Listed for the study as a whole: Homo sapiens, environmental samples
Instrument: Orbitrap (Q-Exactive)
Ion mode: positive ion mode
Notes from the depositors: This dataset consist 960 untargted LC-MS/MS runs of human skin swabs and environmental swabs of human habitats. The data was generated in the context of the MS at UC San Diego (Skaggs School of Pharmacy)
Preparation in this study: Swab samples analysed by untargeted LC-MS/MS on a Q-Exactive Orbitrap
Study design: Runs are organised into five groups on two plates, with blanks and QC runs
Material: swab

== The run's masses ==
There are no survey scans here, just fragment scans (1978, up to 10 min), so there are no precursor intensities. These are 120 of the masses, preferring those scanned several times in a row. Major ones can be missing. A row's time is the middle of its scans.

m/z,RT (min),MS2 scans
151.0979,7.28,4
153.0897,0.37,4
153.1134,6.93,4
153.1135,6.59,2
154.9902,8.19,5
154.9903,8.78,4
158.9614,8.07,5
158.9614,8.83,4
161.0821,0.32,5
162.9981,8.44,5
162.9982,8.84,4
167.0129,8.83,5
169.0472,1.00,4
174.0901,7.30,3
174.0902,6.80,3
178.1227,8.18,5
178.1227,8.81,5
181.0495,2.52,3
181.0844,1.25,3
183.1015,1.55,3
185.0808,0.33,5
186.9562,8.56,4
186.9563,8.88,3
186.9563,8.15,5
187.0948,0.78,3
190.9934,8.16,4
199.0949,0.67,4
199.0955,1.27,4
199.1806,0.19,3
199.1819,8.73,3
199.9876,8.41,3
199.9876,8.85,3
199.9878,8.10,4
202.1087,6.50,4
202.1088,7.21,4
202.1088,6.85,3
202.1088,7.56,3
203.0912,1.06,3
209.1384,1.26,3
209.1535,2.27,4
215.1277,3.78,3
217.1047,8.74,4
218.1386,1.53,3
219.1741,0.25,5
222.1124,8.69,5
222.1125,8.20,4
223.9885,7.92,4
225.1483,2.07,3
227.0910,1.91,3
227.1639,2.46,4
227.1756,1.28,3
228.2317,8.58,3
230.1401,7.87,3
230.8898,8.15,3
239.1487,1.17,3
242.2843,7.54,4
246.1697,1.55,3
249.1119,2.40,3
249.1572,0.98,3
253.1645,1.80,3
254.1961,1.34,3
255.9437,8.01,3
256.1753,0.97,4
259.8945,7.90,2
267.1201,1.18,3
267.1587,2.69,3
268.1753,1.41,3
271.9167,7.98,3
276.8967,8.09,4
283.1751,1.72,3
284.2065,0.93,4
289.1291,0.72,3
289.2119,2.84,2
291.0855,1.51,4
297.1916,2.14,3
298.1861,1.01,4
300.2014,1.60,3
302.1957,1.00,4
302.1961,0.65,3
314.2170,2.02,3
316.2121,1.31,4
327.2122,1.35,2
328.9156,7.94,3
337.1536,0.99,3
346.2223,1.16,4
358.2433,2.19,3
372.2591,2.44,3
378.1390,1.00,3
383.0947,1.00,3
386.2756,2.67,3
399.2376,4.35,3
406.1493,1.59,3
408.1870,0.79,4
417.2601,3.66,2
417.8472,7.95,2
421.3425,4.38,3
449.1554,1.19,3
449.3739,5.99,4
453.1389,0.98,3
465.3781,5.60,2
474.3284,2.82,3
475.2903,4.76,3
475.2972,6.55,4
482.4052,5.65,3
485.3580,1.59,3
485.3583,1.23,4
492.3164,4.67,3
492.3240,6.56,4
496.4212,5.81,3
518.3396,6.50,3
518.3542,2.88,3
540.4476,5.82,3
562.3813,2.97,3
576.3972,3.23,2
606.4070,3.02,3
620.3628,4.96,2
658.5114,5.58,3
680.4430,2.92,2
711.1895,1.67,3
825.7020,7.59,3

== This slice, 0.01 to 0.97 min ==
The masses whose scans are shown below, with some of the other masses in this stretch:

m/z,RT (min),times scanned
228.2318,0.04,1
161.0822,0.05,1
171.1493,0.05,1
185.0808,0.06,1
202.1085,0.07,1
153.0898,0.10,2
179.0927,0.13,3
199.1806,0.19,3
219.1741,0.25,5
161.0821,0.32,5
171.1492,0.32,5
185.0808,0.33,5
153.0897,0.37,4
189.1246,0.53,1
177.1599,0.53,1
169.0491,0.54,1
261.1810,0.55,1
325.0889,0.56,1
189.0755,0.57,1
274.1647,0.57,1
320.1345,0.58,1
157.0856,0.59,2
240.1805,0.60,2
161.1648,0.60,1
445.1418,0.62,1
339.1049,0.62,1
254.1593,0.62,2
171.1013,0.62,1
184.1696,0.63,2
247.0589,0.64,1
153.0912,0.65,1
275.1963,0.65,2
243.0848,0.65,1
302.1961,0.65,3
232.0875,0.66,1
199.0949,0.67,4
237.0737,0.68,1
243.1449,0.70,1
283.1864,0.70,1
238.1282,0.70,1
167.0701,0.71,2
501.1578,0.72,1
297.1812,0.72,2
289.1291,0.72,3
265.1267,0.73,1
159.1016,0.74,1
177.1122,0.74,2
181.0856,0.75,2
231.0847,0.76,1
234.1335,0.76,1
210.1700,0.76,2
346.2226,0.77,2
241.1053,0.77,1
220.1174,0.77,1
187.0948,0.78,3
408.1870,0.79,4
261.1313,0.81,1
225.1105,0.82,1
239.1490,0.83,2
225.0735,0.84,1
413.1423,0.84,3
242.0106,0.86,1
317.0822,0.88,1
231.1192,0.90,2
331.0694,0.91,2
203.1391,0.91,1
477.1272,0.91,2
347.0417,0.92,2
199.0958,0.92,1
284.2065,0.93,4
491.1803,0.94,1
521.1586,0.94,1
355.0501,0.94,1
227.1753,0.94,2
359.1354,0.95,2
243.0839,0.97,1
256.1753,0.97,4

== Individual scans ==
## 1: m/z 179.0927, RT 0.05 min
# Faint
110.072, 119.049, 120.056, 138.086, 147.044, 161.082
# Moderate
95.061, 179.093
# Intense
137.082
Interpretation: Composition C8H11N4O+; not identified further. Confidence 1.00.
Peak assignments:
- 95.061: C5H7N2+ (loss of C3H4N2O)
- 120.056: C6H6N3+ (loss of C2H5NO)
- 137.082: C6H9N4+ (loss of C2H2O)
- 179.093: C8H11N4O+ precursor

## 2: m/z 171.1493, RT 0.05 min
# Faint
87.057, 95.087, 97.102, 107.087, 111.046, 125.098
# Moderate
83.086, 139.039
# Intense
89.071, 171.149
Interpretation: Ion C9H19N2O+, likely [M+H]+ of C9H18N2O; structure open. Confidence 0.90.
Candidates for C9H18N2O [M+H]+, with the chance of each:
- 3-Cyclohexyl-1,1-dimethylurea, CN(C)C(=O)NC1CCCCC1 (0.25)
- 1-Cyclohexyl-3-ethylurea, CCNC(=O)NC1CCCCC1 (0.05)
- not listed (0.70)
Peak assignments:
- 83.086: C6H11+ (loss of C3H8N2O)
- 89.071: C3H9N2O+ (loss of C6H10)
- 95.087: C7H11+ (loss of C2H8N2O)
- 97.102: C7H13+ (loss of C2H6N2O)
- 171.149: C9H19N2O+ precursor

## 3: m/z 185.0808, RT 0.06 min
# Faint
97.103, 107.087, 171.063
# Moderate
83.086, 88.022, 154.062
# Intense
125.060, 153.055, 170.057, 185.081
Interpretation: Ion C9H13O4+, likely [M+H]+ of C9H12O4; structure open. Confidence 0.98. Class: Phenols.
Peak assignments:
- 83.086: C6H11+
- 125.060: C7H9O2+ (loss of C2H4O2)
- 153.055: C8H9O3+ (loss of CH4O)
- 154.062: C8H10O3+•
- 170.057: C8H10O4+•
- 185.081: C9H13O4+ precursor

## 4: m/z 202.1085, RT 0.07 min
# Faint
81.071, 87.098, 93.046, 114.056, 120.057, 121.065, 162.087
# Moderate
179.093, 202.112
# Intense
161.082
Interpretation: Composition C10H12N5+; not identified further. Confidence 0.99.
Peak assignments:
- 161.082: C8H9N4+ (loss of C2H3N)

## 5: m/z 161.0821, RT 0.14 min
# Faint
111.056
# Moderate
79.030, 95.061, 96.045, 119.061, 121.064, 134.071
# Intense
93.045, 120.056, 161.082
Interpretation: Composition C8H9N4+; not identified further. Confidence 0.97.
Peak assignments:
- 79.030: C4H3N2+ (loss of C4H6N2)
- 93.045: C5H5N2+ (loss of C3H4N2)
- 95.061: C5H7N2+ (loss of C3H2N2)
- 119.061: C7H7N2+ (loss of CH2N2)
- 120.056: C6H6N3+ (loss of C2H3N)
- 121.064: C6H7N3+•
- 134.071: C7H8N3+ (loss of HCN)
- 161.082: C8H9N4+ precursor

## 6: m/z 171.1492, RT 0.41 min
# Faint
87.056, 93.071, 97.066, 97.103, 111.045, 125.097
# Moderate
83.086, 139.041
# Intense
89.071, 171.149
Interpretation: Ion C9H19N2O+, likely [M+H]+ of C9H18N2O; structure open. Confidence 0.91.
Candidates for C9H18N2O [M+H]+, with the chance of each:
- 3-Cyclohexyl-1,1-dimethylurea, CN(C)C(=O)NC1CCCCC1 (0.25)
- 1-Cyclohexyl-3-ethylurea, CCNC(=O)NC1CCCCC1 (0.05)
- not listed (0.70)
Peak assignments:
- 83.086: C6H11+ (loss of C3H8N2O)
- 89.071: C3H9N2O+ (loss of C6H10)
- 97.066: C6H9O+ (loss of C3H10N2)
- 171.149: C9H19N2O+ precursor

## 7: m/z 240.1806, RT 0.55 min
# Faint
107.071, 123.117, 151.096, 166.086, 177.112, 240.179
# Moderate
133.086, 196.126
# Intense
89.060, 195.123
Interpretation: Likely 3,6,9,12-Tetraoxatetradecan-1-ol, CCOCCOCCOCCOCCO (C10H22O5, [M+NH4]+). Confidence 0.73.
Candidates for C10H22O5 [M+NH4]+, with the chance of each:
- 3,6,9,12-Tetraoxatetradecan-1-ol, CCOCCOCCOCCOCCO (0.73)
- not listed (0.27)
Peak assignments:
- 89.060: C4H9O2+
- 107.071: C4H11O3+ (*OCCOCCO)
- 151.096: C6H15O4+ (*OCCOCCOCCO)
- 195.123: C8H19O5+ (loss of C2H7N)
- 240.179: C10H26NO5+ precursor

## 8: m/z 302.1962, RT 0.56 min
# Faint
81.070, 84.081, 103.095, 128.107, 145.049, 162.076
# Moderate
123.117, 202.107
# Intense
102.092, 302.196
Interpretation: Tentatively CC1(C)CC(OC(=O)CCC(=O)O)CC(C)(C)N1CCO or a related isomer (C15H27NO5, [M+H]+). Confidence 0.51.
Peak assignments:
- 81.070: C6H9+
- 102.092: C5H12NO+
- 123.117: C9H15+
- 162.076: C6H12NO4+
- 202.107: C9H16NO4+
- 302.196: C15H28NO5+ precursor

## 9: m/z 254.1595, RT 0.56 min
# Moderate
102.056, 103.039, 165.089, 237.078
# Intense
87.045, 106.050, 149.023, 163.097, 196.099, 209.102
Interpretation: Best ion formula, uncertain: C10H24NO6+.

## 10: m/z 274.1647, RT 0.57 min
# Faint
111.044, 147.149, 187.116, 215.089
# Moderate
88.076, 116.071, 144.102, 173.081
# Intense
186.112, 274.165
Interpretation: Ion C13H24NO5+, likely [M+H]+ of C13H23NO5; structure open. Confidence 0.72.
Peak assignments:
- 88.076: C4H10NO+
- 111.044: C6H7O2+
- 116.071: C5H10NO2+
- 144.102: C7H14NO2+
- 173.081: C8H13O4+
- 186.112: C9H16NO3+ (loss of C4H8O2)
- 274.165: C13H24NO5+ precursor

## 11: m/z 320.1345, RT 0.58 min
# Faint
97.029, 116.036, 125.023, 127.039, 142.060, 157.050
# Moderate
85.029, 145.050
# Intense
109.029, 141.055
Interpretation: Ion C13H22NO8+, likely [M+NH4]+ of C13H18O8; structure open. Confidence 0.99. Class: Organooxygen compounds.
Candidates for C13H18O8 [M+NH4]+, with the chance of each:
- Methoxybenzenediol + O-Hex, COc1cc(O)ccc1OC1OC(CO)C(O)C(O)C1O (0.26)
- COc1cc(O)cc(OC2OC(CO)C(O)C(O)C2O)c1 (0.13)
- Tachioside, COc1cc(OC2OC(CO)C(O)C(O)C2O)ccc1O (0.12)
- COc1ccc(O)c(OC2OC(CO)C(O)C(O)C2O)c1 (0.07)
- COc1c(O)cccc1OC1OC(CO)C(O)C(O)C1O (0.06)
- not listed (0.36)
Peak assignments:
- 85.029: C4H5O2+
- 97.029: C5H5O2+
- 109.029: C6H5O2+
- 125.023: C6H5O3+
- 127.039: C6H7O3+
- 141.055: C7H9O3+
- 145.050: C6H9O4+
- 157.050: C7H9O4+

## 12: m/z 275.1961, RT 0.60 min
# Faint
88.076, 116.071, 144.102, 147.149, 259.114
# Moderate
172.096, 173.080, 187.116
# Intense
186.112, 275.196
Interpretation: Candidate ion formulas, none certain: C13H27N2O4+ 0.60. If right, neutral C13H26N2O4, [M+H]+. Under C13H27N2O4+: assigned product ions: 186.112 C9H16NO3+, 173.080 C8H13O4+, 172.096 C8H14NO3+, 147.149 C7H19N2O+, 144.102 C7H14NO2+, 116.071 C5H10NO2+, 88.076 C4H10NO+. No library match.

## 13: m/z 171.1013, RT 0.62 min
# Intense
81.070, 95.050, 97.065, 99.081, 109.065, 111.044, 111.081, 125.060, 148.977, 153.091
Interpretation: Ion C9H15O3+, likely [M+H]+ of C9H14O3; structure open. Confidence 0.95.
Peak assignments:
- 81.070: C6H9+ (loss of C3H6O3)
- 95.050: C6H7O+ (loss of C3H8O2)
- 97.065: C6H9O+ (loss of C3H6O2)
- 99.081: C6H11O+ (loss of C3H4O2)
- 109.065: C7H9O+ (loss of C2H6O2)
- 111.044: C6H7O2+ (loss of C3H8O)
- 111.081: C7H11O+ (loss of C2H4O2)
- 125.060: C7H9O2+ (loss of C2H6O)
- 153.091: C9H13O2+ (loss of H2O)

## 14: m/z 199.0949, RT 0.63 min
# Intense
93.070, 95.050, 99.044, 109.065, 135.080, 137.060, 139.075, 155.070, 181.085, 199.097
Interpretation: Precursor loses H2O to 181.085, CH2O2 + H2O to 135.080. Fragments with one fitting formula: 155.070 C8H11O3+, 135.080 C9H11O+, 109.065 C7H9O+, 99.044 C5H7O2+. No formula scored well. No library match.

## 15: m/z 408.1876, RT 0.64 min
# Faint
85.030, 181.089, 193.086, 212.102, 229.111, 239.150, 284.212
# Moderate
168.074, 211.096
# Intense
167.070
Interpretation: Tentatively COc1cc(CC(O)CO)cc(OC)c1OC1OC(CO)C(O)C(O)C1O or a related isomer (C17H26O10, [M+NH4]+). Confidence 0.53.
Peak assignments:
- 167.070: C9H11O3+
- 193.086: C11H13O3+
- 211.096: C11H15O4+
- 239.150: C10H23O6+

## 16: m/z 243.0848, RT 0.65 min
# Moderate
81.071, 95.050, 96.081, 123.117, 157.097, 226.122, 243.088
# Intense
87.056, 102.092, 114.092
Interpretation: Fragments with one fitting formula: 96.081 C6H10N+, 95.050 C6H7O+, 87.056 C3H7N2O+. No formula scored well. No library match.

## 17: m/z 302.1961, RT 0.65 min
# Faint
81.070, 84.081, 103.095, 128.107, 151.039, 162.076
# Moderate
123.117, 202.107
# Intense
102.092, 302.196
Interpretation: Tentatively CC1(C)CC(OC(=O)CCC(=O)O)CC(C)(C)N1CCO or a related isomer (C15H27NO5, [M+H]+). Confidence 0.51.
Peak assignments:
- 81.070: C6H9+
- 102.092: C5H12NO+
- 123.117: C9H15+
- 162.076: C6H12NO4+
- 202.107: C9H16NO4+
- 302.196: C15H28NO5+ precursor

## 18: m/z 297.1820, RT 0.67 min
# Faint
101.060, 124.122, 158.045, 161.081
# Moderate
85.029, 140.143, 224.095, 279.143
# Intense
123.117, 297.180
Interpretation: Fragments with one fitting formula: 158.045 C6H8NO4+, 140.143 C9H18N+, 123.117 C9H15+, 101.060 C5H9O2+, 85.029 C4H5O2+. No formula scored well. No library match.

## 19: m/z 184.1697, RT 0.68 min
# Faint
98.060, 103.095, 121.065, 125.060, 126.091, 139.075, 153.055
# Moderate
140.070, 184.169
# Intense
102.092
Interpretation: Ion C11H22NO+, likely [M+H]+ of C11H21NO; structure open. Confidence 0.74.
Peak assignments:
- 98.060: C5H8NO+ (loss of C6H14)
- 102.092: C5H12NO+ (loss of C6H10)
- 126.091: C7H12NO+ (loss of C4H10)
- 184.169: C11H22NO+ precursor

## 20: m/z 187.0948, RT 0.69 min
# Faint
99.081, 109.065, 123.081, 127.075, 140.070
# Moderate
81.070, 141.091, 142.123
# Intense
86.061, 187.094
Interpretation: Fragments with one fitting formula: 141.091 C8H13O2+, 140.070 C7H10NO2+, 127.075 C7H11O2+, 123.081 C8H11O+, 109.065 C7H9O+. No formula scored well. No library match.

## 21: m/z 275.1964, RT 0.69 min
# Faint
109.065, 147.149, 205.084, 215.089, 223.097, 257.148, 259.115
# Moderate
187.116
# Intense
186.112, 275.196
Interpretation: Best ion formula, uncertain: C13H27N2O4+. This ion alone may not settle the call. Confidence 0.64.
Peak assignments:
- 147.149: C7H19N2O+
- 186.112: C9H16NO3+ (loss of C4H11NO)
- 275.196: C13H27N2O4+ precursor

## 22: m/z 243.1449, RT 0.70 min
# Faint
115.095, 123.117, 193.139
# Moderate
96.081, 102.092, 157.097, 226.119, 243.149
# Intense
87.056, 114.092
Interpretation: Best ion formula, uncertain: C10H19N4O3+. Confidence 0.63.
Peak assignments:
- 87.056: C3H7N2O+
- 96.081: C6H10N+
- 102.092: C5H12NO+
- 114.092: C6H12NO+
- 157.097: C7H13N2O2+ (loss of C3H6N2O)
- 226.119: C10H16N3O3+ (loss of NH3)

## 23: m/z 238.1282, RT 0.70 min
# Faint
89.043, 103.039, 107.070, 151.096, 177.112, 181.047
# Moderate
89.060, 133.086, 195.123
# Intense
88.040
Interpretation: Composition C9H20NO6+; not identified further. Confidence 1.00.
Peak assignments:
- 88.040: C3H6NO2+
- 89.060: C4H9O2+
- 103.039: C4H7O3+
- 195.123: C8H19O5+ (loss of HNCO)

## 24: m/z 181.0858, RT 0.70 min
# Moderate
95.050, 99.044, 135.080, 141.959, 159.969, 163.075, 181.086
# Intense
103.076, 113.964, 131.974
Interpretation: Best ion formula, uncertain: C10H13O3+.

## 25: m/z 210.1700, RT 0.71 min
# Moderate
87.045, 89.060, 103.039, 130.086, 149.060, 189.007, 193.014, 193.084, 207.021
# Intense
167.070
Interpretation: No formula scored well. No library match.

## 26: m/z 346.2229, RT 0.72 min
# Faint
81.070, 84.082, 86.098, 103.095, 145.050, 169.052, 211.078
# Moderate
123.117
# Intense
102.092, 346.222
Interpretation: Ion C17H32NO6+, likely [M+H]+ of C17H31NO6; structure open. A better scan would help confirm this. Confidence 0.91.
Candidates for C17H31NO6 [M+H]+, with the chance of each:
- CC1(C)CC(O)CC(C)(C)N1CCOC(=O)CCC(=O)OCCO (in silico) (0.15)
- COC(=O)CC(OCCN1C(C)(C)CC(O)CC1(C)C)C(=O)OC (0.04)
- not listed (0.81)
Peak assignments:
- 81.070: C6H9+
- 102.092: C5H12NO+
- 123.117: C9H15+
- 145.050: C6H9O4+
- 346.222: C17H32NO6+ precursor

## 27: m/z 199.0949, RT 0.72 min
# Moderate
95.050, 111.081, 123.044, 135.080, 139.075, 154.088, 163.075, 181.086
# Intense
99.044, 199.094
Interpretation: Precursor loses H2O to 181.086, 2 H2O to 163.075, C2H4O2 to 139.075, CH2O2 + H2O to 135.080. Fragments with one fitting formula: 135.080 C9H11O+, 123.044 C7H7O2+, 111.081 C7H11O+, 99.044 C5H7O2+. No formula scored well. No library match.

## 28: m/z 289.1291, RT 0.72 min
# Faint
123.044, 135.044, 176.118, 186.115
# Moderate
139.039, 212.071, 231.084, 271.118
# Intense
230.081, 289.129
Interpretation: Ion C14H17N4O3+, likely [M+H]+ of C14H16N4O3; structure open. Confidence 0.75.
Peak assignments:
- 123.044: C7H7O2+
- 135.044: C8H7O2+
- 139.039: C7H7O3+
- 176.118: C10H14N3+
- 186.115: C12H14N2+•
- 212.071: C13H10NO2+ (loss of CH7N3O)
- 230.081: C13H12NO3+ (loss of CH5N3)
- 289.129: C14H17N4O3+ precursor

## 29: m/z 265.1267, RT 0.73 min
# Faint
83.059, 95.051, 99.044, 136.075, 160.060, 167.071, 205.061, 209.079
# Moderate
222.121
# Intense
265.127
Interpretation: Precursor loses HNCO to 222.121. Fragments with one fitting formula: 99.044 C5H7O2+. No formula scored well. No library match.

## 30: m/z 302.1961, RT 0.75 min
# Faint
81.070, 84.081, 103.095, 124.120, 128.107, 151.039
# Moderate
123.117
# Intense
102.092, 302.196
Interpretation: [M+H]+ of C15H27NO5; best candidate, uncertain: CC1(C)CC(OC(=O)CCC(=O)O)CC(C)(C)N1CCO. Confidence 0.66.
Candidates for C15H27NO5 [M+H]+, with the chance of each:
- CC1(C)CC(OC(=O)CCC(=O)O)CC(C)(C)N1CCO (0.66)
- CC1(C)CC(O)CC(C)(C)N1CCOC(=O)CCC(=O)O (0.05)
- CCON1C(C)(C)CC(OC(=O)CCC(=O)O)CC1(C)C (0.04)
- CC(O)N1C(C)(C)CC(OC(=O)CCC(=O)O)CC1(C)C (0.03)
- not listed (0.22)
Peak assignments:
- 81.070: C6H9+
- 102.092: C5H12NO+
- 123.117: C9H15+
- 151.039: C8H7O3+
- 302.196: C15H28NO5+ precursor

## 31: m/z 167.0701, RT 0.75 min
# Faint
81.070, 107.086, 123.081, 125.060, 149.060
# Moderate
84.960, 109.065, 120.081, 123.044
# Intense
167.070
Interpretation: Precursor loses H2O to 149.060, C2H2O to 125.060, CO2 to 123.081, C3H2O3 to 81.070. Fragments with one fitting formula: 125.060 C7H9O2+, 123.081 C8H11O+, 123.044 C7H7O2+, 109.065 C7H9O+, 107.086 C8H11+, 81.070 C6H9+. No formula scored well. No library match.

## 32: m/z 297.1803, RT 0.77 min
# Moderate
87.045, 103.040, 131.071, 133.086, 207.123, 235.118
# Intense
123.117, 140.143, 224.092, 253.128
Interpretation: Fragments with one fitting formula: 140.143 C9H18N+, 131.071 C6H11O3+, 123.117 C9H15+, 103.040 C4H7O3+, 87.045 C4H7O2+. No formula scored well. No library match.

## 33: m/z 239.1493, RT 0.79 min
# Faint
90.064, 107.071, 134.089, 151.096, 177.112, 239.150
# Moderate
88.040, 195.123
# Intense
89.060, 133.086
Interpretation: Likely pentaethylene glycol, OCCOCCOCCOCCOCCO (C10H22O6, [M+H]+). Confidence 0.88.
Candidates for C10H22O6 [M+H]+, with the chance of each:
- pentaethylene glycol, OCCOCCOCCOCCOCCO (0.88)
- not listed (0.12)
Peak assignments:
- 89.060: C4H9O2+ (*CCOCCO)
- 151.096: C6H15O4+ (*OCCOCCOCCO)
- 195.123: C8H19O5+ (loss of C2H4O)
- 239.150: C10H23O6+ precursor

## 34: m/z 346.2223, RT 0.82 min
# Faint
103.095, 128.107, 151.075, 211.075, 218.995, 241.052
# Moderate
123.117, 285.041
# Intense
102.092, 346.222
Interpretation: Best ion formula, uncertain: C17H32NO6+. Confidence 0.50.
Peak assignments:
- 102.092: C5H12NO+
- 123.117: C9H15+
- 128.107: C7H14NO+
- 151.075: C9H11O2+
- 346.222: C17H32NO6+ precursor

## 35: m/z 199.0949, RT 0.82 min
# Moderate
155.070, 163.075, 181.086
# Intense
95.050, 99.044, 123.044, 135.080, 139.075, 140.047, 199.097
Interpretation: Precursor loses H2O to 181.086, 2 H2O to 163.075, C2H4O2 to 139.075, CH2O2 + H2O to 135.080. Fragments with one fitting formula: 155.070 C8H11O3+, 135.080 C9H11O+, 123.044 C7H7O2+, 99.044 C5H7O2+. No formula scored well. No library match.

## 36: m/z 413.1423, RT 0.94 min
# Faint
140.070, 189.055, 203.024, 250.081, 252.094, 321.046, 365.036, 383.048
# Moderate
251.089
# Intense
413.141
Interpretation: This mass peaks at the same time as that of scan 15, and the two masses fit one molecule, C17H26O10, as [M+NH4]+ there and [M+Na]+ here. That would make the ion C17H26NaO10+.
Candidates for C17H26O10 [M+Na]+, with the chance of each:
- COc1cc(CC(O)CO)cc(OC)c1OC1OC(CO)C(O)C(O)C1O (0.48)
- not listed (0.52)
Peak assignments:
- 189.055: C11H9O3+
- 250.081: C11H15NaO5+•
- 251.089: C11H16NaO5+
- 413.141: C17H26NaO10+ precursor

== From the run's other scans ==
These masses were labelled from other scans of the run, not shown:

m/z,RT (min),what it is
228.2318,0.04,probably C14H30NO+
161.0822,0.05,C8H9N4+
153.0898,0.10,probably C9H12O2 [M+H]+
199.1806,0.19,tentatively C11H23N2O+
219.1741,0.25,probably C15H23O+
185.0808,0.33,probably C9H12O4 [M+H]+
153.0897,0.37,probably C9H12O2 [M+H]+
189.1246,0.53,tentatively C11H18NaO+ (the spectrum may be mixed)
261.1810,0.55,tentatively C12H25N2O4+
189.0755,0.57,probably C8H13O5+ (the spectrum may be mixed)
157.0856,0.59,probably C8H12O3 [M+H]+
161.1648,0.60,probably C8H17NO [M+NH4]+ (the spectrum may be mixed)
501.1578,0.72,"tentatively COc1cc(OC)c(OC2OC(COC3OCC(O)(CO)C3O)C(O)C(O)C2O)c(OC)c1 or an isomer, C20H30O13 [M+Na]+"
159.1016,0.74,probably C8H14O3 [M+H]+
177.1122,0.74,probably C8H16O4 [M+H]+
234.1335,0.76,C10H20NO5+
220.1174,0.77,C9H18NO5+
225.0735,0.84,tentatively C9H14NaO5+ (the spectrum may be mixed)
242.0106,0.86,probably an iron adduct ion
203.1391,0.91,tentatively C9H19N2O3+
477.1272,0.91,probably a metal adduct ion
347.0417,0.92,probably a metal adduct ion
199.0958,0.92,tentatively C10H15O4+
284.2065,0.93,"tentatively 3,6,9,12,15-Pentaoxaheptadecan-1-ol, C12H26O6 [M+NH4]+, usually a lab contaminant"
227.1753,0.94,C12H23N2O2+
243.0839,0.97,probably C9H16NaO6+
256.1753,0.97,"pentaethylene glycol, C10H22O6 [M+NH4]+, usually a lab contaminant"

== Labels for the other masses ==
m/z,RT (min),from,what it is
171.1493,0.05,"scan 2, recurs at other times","probably C9H18N2O [M+H]+ (perhaps background, or a peak's tail)"
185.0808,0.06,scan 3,probably C9H12O4 [M+H]+
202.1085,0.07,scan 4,C10H12N5+
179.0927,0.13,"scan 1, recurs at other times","C8H11N4O+ (perhaps background, or a peak's tail)"
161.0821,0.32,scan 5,C8H9N4+
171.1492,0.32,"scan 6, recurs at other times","probably C9H18N2O [M+H]+ (perhaps background, or a peak's tail)"
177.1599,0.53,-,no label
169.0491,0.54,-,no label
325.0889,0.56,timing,probably [M+Na]+ of the molecule that gives 320.1345 (C13H18O8)
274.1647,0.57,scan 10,probably C13H23NO5 [M+H]+
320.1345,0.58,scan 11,probably C13H18O8 [M+NH4]+
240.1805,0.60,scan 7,"likely 3,6,9,12-Tetraoxatetradecan-1-ol, C10H22O5 [M+NH4]+, usually a lab contaminant"
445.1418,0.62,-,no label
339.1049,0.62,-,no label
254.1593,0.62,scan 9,tentatively C10H24NO6+
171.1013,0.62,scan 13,probably C9H14O3 [M+H]+
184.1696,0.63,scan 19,probably C11H21NO [M+H]+
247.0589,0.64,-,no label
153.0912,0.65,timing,probably [M+H-H2O]+ of the molecule that gives 171.1013 (C9H14O3)
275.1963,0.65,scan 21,tentatively C13H27N2O4+
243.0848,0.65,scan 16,no label
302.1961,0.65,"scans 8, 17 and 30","tentatively CC1(C)CC(OC(=O)CCC(=O)O)CC(C)(C)N1CCO or an isomer, C15H27NO5 [M+H]+, usually a lab contaminant"
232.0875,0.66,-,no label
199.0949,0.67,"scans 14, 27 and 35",no label
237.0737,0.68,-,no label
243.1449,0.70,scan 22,tentatively C10H19N4O3+
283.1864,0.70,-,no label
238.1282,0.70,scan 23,C9H20NO6+
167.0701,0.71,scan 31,no label
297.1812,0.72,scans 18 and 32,no label
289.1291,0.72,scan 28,probably C14H16N4O3 [M+H]+
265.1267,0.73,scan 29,no label
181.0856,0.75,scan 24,tentatively C10H13O3+
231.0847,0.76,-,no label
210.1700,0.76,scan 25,no label
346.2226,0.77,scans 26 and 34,probably C17H31NO6 [M+H]+
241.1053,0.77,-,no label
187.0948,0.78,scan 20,no label
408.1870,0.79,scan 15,"tentatively COc1cc(CC(O)CO)cc(OC)c1OC1OC(CO)C(O)C(O)C1O or an isomer, C17H26O10 [M+NH4]+"
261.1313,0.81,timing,"probably [M+Na]+ of the molecule that gives 239.1490 (likely pentaethylene glycol), usually a lab contaminant"
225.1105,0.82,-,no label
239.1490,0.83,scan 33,"likely pentaethylene glycol, C10H22O6 [M+H]+, usually a lab contaminant"
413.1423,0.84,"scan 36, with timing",probably [M+Na]+ of the molecule that gives 408.1870 (tentatively COc1cc(CC(O)CO)cc(OC)c1OC1OC(CO)C(O)C(O)C1O or an isomer)
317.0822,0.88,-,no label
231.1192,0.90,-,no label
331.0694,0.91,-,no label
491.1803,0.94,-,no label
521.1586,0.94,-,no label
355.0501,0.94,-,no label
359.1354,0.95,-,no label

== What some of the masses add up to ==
- At 0.58 min, 2 masses probably come from one molecule, C13H18O8: 320.1345 [M+NH4]+ and 325.0889 [M+Na]+.
- At 0.62 min, 2 masses probably come from one molecule, C9H14O3: 171.1013 [M+H]+ and 153.0912 [M+H-H2O]+.
- At 0.79 min, 2 masses probably come from one molecule, tentatively COc1cc(CC(O)CO)cc(OC)c1OC1OC(CO)C(O)C(O)C1O or an isomer (C17H26O10): 408.1870 [M+NH4]+ and 413.1423 [M+Na]+.
- At 0.83 min, 2 masses probably come from one molecule, likely pentaethylene glycol (C10H22O6), usually a lab contaminant: 239.1490 [M+H]+ and 261.1313 [M+Na]+.